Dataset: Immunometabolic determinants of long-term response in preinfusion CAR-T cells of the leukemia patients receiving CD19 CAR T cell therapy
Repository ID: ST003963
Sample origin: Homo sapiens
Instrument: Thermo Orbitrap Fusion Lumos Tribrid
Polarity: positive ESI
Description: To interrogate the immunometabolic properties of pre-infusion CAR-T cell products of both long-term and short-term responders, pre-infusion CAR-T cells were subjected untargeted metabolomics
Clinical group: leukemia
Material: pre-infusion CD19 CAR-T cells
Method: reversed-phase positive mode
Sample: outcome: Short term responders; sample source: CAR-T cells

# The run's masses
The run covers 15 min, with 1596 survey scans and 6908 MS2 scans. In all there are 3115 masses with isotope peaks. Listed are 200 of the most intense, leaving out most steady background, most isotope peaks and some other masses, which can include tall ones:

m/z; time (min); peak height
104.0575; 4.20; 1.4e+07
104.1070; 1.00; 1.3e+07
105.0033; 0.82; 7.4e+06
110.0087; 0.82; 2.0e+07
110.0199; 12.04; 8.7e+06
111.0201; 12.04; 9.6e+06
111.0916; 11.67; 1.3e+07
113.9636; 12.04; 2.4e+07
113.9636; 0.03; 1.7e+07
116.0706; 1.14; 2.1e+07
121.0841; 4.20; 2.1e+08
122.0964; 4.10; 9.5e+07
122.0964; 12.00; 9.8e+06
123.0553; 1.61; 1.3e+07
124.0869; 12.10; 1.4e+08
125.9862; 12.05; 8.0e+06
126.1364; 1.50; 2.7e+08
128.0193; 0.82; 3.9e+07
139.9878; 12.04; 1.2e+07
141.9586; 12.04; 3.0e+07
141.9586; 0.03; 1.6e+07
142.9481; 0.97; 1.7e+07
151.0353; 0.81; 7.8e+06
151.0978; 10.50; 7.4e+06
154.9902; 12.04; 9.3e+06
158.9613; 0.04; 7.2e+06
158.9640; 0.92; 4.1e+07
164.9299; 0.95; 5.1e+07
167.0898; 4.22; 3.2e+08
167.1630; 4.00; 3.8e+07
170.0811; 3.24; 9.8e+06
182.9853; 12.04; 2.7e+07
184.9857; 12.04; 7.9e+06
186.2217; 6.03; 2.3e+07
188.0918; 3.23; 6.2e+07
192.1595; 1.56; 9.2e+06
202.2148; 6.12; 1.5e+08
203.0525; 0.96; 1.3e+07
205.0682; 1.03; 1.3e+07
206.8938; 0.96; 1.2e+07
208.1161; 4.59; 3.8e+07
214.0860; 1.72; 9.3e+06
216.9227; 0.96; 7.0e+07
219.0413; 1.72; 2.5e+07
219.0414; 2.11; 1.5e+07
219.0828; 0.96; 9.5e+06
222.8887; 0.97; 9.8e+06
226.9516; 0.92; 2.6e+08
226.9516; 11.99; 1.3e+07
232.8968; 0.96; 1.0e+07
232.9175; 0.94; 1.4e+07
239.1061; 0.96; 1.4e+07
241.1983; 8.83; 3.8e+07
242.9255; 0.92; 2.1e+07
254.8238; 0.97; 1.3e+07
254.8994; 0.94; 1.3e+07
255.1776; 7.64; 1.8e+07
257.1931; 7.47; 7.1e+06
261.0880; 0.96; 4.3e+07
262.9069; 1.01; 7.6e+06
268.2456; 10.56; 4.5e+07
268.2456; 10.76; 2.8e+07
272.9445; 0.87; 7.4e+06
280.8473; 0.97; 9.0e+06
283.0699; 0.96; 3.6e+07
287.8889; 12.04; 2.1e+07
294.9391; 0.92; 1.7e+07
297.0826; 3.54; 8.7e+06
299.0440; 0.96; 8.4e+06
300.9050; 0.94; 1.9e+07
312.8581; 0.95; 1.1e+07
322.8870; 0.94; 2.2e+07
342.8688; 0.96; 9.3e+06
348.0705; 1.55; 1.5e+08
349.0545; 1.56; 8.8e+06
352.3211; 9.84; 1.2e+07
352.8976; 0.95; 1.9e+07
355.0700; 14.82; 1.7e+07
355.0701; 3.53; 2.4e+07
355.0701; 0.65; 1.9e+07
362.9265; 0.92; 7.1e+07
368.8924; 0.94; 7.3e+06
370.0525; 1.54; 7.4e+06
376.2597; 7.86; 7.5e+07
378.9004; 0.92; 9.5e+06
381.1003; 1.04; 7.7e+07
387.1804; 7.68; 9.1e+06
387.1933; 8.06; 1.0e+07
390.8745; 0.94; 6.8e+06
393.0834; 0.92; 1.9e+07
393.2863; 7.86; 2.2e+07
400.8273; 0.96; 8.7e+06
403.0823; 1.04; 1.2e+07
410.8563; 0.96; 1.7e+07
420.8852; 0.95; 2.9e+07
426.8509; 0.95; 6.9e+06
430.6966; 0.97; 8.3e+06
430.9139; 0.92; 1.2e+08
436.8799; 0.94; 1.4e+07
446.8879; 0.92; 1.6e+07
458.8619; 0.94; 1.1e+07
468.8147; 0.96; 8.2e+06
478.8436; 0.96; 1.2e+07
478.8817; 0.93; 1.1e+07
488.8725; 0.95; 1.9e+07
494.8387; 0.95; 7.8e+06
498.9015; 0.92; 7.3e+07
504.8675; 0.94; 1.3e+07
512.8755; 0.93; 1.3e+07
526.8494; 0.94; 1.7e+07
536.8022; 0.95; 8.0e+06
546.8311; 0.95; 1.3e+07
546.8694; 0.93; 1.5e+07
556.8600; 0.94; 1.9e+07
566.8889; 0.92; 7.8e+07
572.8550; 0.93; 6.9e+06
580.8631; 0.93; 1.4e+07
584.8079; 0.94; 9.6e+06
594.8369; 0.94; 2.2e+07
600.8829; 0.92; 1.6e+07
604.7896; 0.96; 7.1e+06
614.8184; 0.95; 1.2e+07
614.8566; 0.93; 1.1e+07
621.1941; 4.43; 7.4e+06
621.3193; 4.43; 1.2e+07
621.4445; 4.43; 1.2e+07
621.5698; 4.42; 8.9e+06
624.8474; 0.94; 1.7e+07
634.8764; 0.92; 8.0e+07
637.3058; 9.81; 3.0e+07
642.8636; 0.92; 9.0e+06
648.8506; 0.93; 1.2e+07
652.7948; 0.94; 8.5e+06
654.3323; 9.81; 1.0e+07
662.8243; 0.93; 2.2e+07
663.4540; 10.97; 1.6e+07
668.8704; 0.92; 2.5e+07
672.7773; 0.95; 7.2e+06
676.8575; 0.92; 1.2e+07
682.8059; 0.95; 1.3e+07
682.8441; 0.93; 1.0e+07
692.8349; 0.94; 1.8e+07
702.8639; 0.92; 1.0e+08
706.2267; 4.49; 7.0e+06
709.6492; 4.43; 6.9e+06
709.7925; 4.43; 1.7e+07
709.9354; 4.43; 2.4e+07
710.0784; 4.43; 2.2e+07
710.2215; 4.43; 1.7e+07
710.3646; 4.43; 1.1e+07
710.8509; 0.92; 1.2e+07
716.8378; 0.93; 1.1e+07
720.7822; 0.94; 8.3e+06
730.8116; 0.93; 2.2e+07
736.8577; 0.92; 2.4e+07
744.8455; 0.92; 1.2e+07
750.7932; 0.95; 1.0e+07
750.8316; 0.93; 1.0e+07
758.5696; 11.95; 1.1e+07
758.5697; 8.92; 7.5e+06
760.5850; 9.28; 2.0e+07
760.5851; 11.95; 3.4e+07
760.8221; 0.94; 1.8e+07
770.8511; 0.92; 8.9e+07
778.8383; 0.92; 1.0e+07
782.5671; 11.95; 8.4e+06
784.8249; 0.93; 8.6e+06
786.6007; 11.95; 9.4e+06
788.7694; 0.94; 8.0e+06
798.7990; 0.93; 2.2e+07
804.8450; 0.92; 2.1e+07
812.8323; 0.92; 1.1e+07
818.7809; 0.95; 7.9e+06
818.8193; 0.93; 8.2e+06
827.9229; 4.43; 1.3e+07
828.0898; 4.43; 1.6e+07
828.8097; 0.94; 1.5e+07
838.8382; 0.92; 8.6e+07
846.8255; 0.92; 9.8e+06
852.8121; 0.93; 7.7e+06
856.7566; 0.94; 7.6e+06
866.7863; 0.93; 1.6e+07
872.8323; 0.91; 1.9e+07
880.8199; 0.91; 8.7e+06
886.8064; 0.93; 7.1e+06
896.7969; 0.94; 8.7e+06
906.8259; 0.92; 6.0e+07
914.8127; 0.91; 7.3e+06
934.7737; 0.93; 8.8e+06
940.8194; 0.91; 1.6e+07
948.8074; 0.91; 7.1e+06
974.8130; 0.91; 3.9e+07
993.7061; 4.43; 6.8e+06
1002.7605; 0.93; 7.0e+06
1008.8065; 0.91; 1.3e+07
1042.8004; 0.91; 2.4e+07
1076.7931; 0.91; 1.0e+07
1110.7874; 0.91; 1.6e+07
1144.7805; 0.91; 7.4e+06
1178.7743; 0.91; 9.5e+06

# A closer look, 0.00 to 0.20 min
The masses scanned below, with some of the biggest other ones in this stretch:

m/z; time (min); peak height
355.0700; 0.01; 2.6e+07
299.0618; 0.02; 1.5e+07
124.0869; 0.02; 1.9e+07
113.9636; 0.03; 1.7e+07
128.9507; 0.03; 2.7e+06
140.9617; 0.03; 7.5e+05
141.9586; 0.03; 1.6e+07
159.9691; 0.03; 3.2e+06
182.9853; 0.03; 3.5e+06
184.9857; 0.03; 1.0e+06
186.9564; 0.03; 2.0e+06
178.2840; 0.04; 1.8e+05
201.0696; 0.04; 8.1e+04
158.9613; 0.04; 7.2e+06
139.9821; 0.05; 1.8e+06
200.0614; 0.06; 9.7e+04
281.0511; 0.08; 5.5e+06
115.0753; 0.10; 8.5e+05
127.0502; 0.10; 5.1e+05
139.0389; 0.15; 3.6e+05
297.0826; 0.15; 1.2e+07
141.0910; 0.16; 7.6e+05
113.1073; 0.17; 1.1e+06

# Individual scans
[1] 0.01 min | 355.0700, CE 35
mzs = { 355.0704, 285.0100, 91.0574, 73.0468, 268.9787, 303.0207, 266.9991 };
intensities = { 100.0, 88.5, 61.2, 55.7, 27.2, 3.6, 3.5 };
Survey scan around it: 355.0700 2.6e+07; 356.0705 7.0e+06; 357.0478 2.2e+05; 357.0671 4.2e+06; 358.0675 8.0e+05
Reads as siloxane background ion. Confidence 0.95.

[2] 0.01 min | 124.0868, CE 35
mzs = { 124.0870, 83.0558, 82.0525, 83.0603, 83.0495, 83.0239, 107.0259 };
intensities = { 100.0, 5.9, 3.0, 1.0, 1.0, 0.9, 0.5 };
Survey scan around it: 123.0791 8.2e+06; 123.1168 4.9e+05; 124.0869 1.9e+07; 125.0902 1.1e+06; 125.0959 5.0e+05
Ion formula C6H10N3+; adduct and structure open. A better scan would help confirm this.

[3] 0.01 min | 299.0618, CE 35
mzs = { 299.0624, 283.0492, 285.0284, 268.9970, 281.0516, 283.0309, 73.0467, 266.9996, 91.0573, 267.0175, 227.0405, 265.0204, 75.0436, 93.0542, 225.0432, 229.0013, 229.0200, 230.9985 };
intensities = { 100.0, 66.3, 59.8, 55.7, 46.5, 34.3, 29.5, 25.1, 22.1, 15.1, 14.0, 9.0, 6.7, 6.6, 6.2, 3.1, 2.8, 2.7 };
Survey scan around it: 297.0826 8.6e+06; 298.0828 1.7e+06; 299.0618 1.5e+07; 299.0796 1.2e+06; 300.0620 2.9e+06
Neutral losses: H2O to 281.0516. Low-mass fragments fit 93.0542 C3H9O3+, 75.0436 C3H7O2+.

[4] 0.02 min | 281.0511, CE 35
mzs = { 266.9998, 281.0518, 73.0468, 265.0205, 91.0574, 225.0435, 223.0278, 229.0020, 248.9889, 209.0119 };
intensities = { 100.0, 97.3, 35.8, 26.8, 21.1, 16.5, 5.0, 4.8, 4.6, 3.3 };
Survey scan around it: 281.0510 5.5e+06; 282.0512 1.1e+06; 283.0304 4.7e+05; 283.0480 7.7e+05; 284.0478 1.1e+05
Reads as siloxane background ion. Confidence 0.95.

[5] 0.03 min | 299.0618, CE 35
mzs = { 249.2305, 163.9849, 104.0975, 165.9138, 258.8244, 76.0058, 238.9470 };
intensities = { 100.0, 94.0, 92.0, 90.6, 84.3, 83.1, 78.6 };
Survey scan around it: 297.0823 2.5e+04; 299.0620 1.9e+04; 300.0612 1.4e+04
Tentative composition C12H16N2O3PS+. Some main peaks are unassigned, so the spectrum may be mixed.

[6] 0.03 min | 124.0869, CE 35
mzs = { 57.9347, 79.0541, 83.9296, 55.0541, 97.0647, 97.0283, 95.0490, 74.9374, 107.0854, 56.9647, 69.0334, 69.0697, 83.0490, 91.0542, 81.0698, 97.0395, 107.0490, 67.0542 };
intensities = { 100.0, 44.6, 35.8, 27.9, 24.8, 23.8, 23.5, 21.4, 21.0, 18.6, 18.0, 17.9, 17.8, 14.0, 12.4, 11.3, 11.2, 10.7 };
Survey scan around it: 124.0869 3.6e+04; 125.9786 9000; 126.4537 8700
Tentative composition C6H10N3+. Some main peaks are unassigned, so the spectrum may be mixed.

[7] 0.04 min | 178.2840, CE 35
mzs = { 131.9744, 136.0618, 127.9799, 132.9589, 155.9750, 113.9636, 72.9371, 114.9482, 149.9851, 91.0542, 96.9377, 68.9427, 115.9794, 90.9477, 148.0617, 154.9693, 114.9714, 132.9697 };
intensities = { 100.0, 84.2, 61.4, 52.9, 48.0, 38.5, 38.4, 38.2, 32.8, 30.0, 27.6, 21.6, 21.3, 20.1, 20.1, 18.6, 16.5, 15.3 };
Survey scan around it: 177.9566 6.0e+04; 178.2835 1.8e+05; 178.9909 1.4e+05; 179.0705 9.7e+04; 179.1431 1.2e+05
No confident match or formula. The spectrum may be mixed.

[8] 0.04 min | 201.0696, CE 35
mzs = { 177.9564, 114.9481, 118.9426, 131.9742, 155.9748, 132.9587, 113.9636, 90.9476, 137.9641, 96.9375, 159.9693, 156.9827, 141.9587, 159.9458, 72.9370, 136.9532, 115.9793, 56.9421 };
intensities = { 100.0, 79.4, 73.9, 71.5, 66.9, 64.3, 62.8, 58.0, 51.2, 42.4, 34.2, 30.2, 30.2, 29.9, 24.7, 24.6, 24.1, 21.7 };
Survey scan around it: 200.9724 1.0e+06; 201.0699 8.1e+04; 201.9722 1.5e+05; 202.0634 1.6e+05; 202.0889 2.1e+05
No confident match or formula. The spectrum may be mixed.

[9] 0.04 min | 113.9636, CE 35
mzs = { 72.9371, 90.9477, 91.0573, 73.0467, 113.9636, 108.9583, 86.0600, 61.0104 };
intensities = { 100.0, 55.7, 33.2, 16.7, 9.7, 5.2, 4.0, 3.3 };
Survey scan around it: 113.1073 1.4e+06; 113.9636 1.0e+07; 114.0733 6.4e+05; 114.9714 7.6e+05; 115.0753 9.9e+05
Likely iron adduct ion: FeC2H4NO+. Confidence 0.97.

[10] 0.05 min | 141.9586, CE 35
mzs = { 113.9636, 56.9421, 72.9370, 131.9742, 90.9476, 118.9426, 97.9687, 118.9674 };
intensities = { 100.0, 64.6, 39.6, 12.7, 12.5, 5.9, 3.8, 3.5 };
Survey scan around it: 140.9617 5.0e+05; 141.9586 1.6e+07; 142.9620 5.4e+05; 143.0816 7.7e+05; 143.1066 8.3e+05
Reads as inorganic or metal-containing ion. Confidence 0.80.

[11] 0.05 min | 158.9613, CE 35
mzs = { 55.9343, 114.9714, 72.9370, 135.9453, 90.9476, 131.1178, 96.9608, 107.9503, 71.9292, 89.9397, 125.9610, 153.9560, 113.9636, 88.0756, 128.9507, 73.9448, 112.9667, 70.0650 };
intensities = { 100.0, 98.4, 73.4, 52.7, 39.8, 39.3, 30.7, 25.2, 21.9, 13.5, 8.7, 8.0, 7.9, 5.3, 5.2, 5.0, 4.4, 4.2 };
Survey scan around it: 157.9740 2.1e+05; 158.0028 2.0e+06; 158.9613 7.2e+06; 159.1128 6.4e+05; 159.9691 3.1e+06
Reads as salt cluster ion. Confidence 0.97.

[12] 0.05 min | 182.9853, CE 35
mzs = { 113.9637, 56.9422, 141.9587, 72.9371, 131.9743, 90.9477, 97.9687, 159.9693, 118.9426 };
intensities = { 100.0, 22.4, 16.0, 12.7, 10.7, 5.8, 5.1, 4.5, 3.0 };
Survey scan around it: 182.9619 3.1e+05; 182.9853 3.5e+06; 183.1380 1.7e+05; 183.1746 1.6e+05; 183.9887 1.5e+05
Reads as inorganic or metal-containing ion. Confidence 0.80.

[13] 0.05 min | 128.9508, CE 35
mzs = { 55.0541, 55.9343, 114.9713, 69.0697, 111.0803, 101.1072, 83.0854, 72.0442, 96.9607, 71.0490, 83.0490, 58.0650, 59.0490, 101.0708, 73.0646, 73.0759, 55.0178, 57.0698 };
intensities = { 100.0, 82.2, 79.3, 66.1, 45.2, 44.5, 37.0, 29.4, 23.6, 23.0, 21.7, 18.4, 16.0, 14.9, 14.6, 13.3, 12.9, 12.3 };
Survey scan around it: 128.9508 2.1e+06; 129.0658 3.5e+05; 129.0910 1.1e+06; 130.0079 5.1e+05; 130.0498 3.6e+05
Tentative composition C2H3Cl2O2+. This spectrum alone may not be enough to confirm it. Some main peaks are unassigned, so the spectrum may be mixed. The spectrum may be mixed.

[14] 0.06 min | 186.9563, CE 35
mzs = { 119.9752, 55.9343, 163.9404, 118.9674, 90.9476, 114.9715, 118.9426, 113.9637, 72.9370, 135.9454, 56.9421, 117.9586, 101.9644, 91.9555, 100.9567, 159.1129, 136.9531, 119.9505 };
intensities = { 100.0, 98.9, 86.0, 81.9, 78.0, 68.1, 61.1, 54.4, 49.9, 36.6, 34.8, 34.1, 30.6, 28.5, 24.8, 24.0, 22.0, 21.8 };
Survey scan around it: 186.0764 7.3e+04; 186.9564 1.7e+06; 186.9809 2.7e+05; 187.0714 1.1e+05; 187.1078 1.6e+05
Reads as inorganic or metal-containing ion. Confidence 0.80.

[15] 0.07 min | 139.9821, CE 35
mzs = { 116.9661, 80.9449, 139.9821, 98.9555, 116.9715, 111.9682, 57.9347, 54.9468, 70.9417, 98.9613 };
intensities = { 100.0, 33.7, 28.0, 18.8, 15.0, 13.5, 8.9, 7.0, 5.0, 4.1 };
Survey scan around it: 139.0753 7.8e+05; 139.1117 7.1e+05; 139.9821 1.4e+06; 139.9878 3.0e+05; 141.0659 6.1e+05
Reads as inorganic or metal-containing ion. Confidence 0.80. The spectrum may be mixed.

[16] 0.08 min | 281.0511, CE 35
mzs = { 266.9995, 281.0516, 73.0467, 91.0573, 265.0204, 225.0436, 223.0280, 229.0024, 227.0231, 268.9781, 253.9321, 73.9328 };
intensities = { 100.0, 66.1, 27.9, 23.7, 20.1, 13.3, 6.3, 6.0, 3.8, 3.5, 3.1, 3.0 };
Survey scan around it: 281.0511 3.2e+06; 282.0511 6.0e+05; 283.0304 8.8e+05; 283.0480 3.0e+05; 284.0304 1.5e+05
Reads as siloxane background ion. Confidence 0.95.

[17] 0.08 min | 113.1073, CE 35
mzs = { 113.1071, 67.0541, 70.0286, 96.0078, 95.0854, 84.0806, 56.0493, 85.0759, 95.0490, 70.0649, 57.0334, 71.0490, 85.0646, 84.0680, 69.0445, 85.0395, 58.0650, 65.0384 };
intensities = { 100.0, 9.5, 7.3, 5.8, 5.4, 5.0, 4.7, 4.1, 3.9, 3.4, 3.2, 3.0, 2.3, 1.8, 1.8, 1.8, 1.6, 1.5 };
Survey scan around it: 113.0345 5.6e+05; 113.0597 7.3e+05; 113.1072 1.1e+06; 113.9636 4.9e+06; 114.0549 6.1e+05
Ion C6H13N2+, likely [M+H]+ of C6H12N2; structure open. The spectrum may be mixed.

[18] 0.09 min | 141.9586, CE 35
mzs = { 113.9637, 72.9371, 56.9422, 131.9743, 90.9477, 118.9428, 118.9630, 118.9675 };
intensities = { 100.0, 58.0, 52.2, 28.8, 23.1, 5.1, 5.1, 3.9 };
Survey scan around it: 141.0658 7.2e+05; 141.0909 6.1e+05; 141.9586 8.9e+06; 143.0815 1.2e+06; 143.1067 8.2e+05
Reads as inorganic or metal-containing ion. Confidence 0.80.

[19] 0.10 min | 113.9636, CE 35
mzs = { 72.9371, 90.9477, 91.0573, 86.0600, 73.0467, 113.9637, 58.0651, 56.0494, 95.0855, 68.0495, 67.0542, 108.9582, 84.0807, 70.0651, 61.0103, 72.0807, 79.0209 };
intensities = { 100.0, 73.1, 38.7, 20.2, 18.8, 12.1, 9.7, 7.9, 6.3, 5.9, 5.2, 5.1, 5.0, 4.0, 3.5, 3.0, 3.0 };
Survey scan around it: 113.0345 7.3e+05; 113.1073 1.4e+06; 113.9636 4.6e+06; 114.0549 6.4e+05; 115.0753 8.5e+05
Likely iron adduct ion: FeC2H4NO+. A better scan would help confirm this. Confidence 0.95.

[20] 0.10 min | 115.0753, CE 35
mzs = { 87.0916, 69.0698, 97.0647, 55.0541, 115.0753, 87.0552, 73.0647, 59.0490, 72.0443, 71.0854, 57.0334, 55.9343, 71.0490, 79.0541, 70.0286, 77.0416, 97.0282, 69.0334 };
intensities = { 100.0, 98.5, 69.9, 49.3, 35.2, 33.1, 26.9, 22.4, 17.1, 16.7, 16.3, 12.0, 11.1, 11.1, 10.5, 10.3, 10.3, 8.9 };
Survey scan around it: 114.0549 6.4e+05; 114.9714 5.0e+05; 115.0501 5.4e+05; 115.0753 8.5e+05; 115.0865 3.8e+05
Ion C6H11O2+, likely [M+H]+ of C6H10O2; structure open. Confidence 0.97. The spectrum may be mixed.
Peak formulas, by exact mass: m/z 115.0753 C6H11O2+ precursor; m/z 97.0647 C6H9O+ loss of H2O; m/z 79.0541 C6H7+ loss of 2 H2O; m/z 73.0647 C4H9O+ loss of C2H2O; m/z 71.0854 C5H11+ loss of CO2; m/z 71.0490 C4H7O+ loss of C2H4O; m/z 69.0698 C5H9+ loss of CH2O2; m/z 69.0334 C4H5O+ loss of C2H6O; m/z 59.0490 C3H7O+ loss of C3H4O; m/z 57.0334 C3H5O+ loss of C3H6O; m/z 55.0541 C4H7+ loss of C2H4O2
Chance of each structure for C6H10O2 [M+H]+: 3-hexenoic acid, CCC=CCC(=O)O: 10%; 4-methyl-4-pentenoic acid, C=C(C)CCC(=O)O: 8%; 5-Hexanolide, CC1CCCC(=O)O1: 4%; 4-ethyl-4-methyloxetan-2-one, CCC1(C)CC(=O)O1: 3%; not listed: 75%

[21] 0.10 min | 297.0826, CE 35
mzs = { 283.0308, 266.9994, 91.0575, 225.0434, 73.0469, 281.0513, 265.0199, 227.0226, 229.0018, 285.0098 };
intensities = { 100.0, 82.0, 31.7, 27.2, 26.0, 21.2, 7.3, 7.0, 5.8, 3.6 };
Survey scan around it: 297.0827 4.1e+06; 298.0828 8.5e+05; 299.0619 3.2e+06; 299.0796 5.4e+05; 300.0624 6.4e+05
Reads as siloxane background ion. Confidence 0.95.

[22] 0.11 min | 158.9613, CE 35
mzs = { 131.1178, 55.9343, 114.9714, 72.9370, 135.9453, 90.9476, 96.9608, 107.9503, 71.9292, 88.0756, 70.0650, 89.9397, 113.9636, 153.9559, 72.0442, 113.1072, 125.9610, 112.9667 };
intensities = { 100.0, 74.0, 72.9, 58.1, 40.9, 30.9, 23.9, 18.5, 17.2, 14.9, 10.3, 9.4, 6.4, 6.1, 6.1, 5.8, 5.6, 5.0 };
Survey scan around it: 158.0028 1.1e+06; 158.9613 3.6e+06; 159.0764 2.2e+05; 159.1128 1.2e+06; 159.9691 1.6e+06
Reads as salt cluster ion. Confidence 0.97.

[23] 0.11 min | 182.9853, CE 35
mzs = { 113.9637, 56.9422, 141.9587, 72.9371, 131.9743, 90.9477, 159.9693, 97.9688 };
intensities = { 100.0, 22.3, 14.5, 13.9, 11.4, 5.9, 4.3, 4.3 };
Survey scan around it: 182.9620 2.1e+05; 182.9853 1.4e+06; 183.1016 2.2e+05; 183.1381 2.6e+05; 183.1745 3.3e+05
Reads as inorganic or metal-containing ion. Confidence 0.80.

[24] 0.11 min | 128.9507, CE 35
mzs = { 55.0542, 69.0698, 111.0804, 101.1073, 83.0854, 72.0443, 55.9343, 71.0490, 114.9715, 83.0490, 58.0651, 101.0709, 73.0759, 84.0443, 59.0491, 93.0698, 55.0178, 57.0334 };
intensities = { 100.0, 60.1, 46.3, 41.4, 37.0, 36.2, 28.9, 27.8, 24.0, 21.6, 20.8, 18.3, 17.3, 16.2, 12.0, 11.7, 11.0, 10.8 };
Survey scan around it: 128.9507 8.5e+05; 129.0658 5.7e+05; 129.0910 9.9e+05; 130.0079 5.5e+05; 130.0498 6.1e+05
Tentative composition C2H3Cl2O2+. This spectrum alone may not be enough to confirm it. Some main peaks are unassigned, so the spectrum may be mixed. The spectrum may be mixed.

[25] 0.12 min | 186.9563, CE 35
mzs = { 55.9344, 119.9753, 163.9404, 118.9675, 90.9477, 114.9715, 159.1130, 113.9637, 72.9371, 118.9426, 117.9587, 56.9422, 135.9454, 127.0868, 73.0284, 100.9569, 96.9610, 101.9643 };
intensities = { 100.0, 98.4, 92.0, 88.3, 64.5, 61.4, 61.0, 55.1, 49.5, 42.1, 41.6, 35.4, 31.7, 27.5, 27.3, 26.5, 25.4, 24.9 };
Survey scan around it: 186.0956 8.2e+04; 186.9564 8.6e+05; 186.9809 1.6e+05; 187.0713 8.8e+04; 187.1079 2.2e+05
Reads as inorganic or metal-containing ion. Confidence 0.80.

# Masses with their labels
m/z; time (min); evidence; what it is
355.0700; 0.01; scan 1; probably a siloxane background ion
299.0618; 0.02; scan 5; tentatively C12H16N2O3PS+ (the spectrum may be mixed)
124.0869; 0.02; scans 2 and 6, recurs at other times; probably C6H10N3+ (perhaps background, or a peak's tail)
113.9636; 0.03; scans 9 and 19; probably an iron adduct ion
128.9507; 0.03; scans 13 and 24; tentatively C2H3Cl2O2+ (the spectrum may be mixed)
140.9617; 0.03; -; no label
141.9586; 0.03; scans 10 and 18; probably an inorganic or metal-containing ion
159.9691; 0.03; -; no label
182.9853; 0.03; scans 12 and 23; probably an inorganic or metal-containing ion
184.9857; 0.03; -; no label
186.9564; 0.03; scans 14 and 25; probably an inorganic or metal-containing ion
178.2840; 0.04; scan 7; no label
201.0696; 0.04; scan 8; no label
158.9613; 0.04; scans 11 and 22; probably a salt cluster ion
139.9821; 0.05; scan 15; probably an inorganic or metal-containing ion
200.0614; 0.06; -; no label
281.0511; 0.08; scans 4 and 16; probably a siloxane background ion
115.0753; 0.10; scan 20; probably C6H10O2 [M+H]+ (the spectrum may be mixed)
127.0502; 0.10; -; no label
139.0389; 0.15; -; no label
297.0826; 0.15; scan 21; probably a siloxane background ion
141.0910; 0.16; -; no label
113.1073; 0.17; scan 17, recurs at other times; probably C6H12N2 [M+H]+ (the spectrum may be mixed) (perhaps background, or a peak's tail)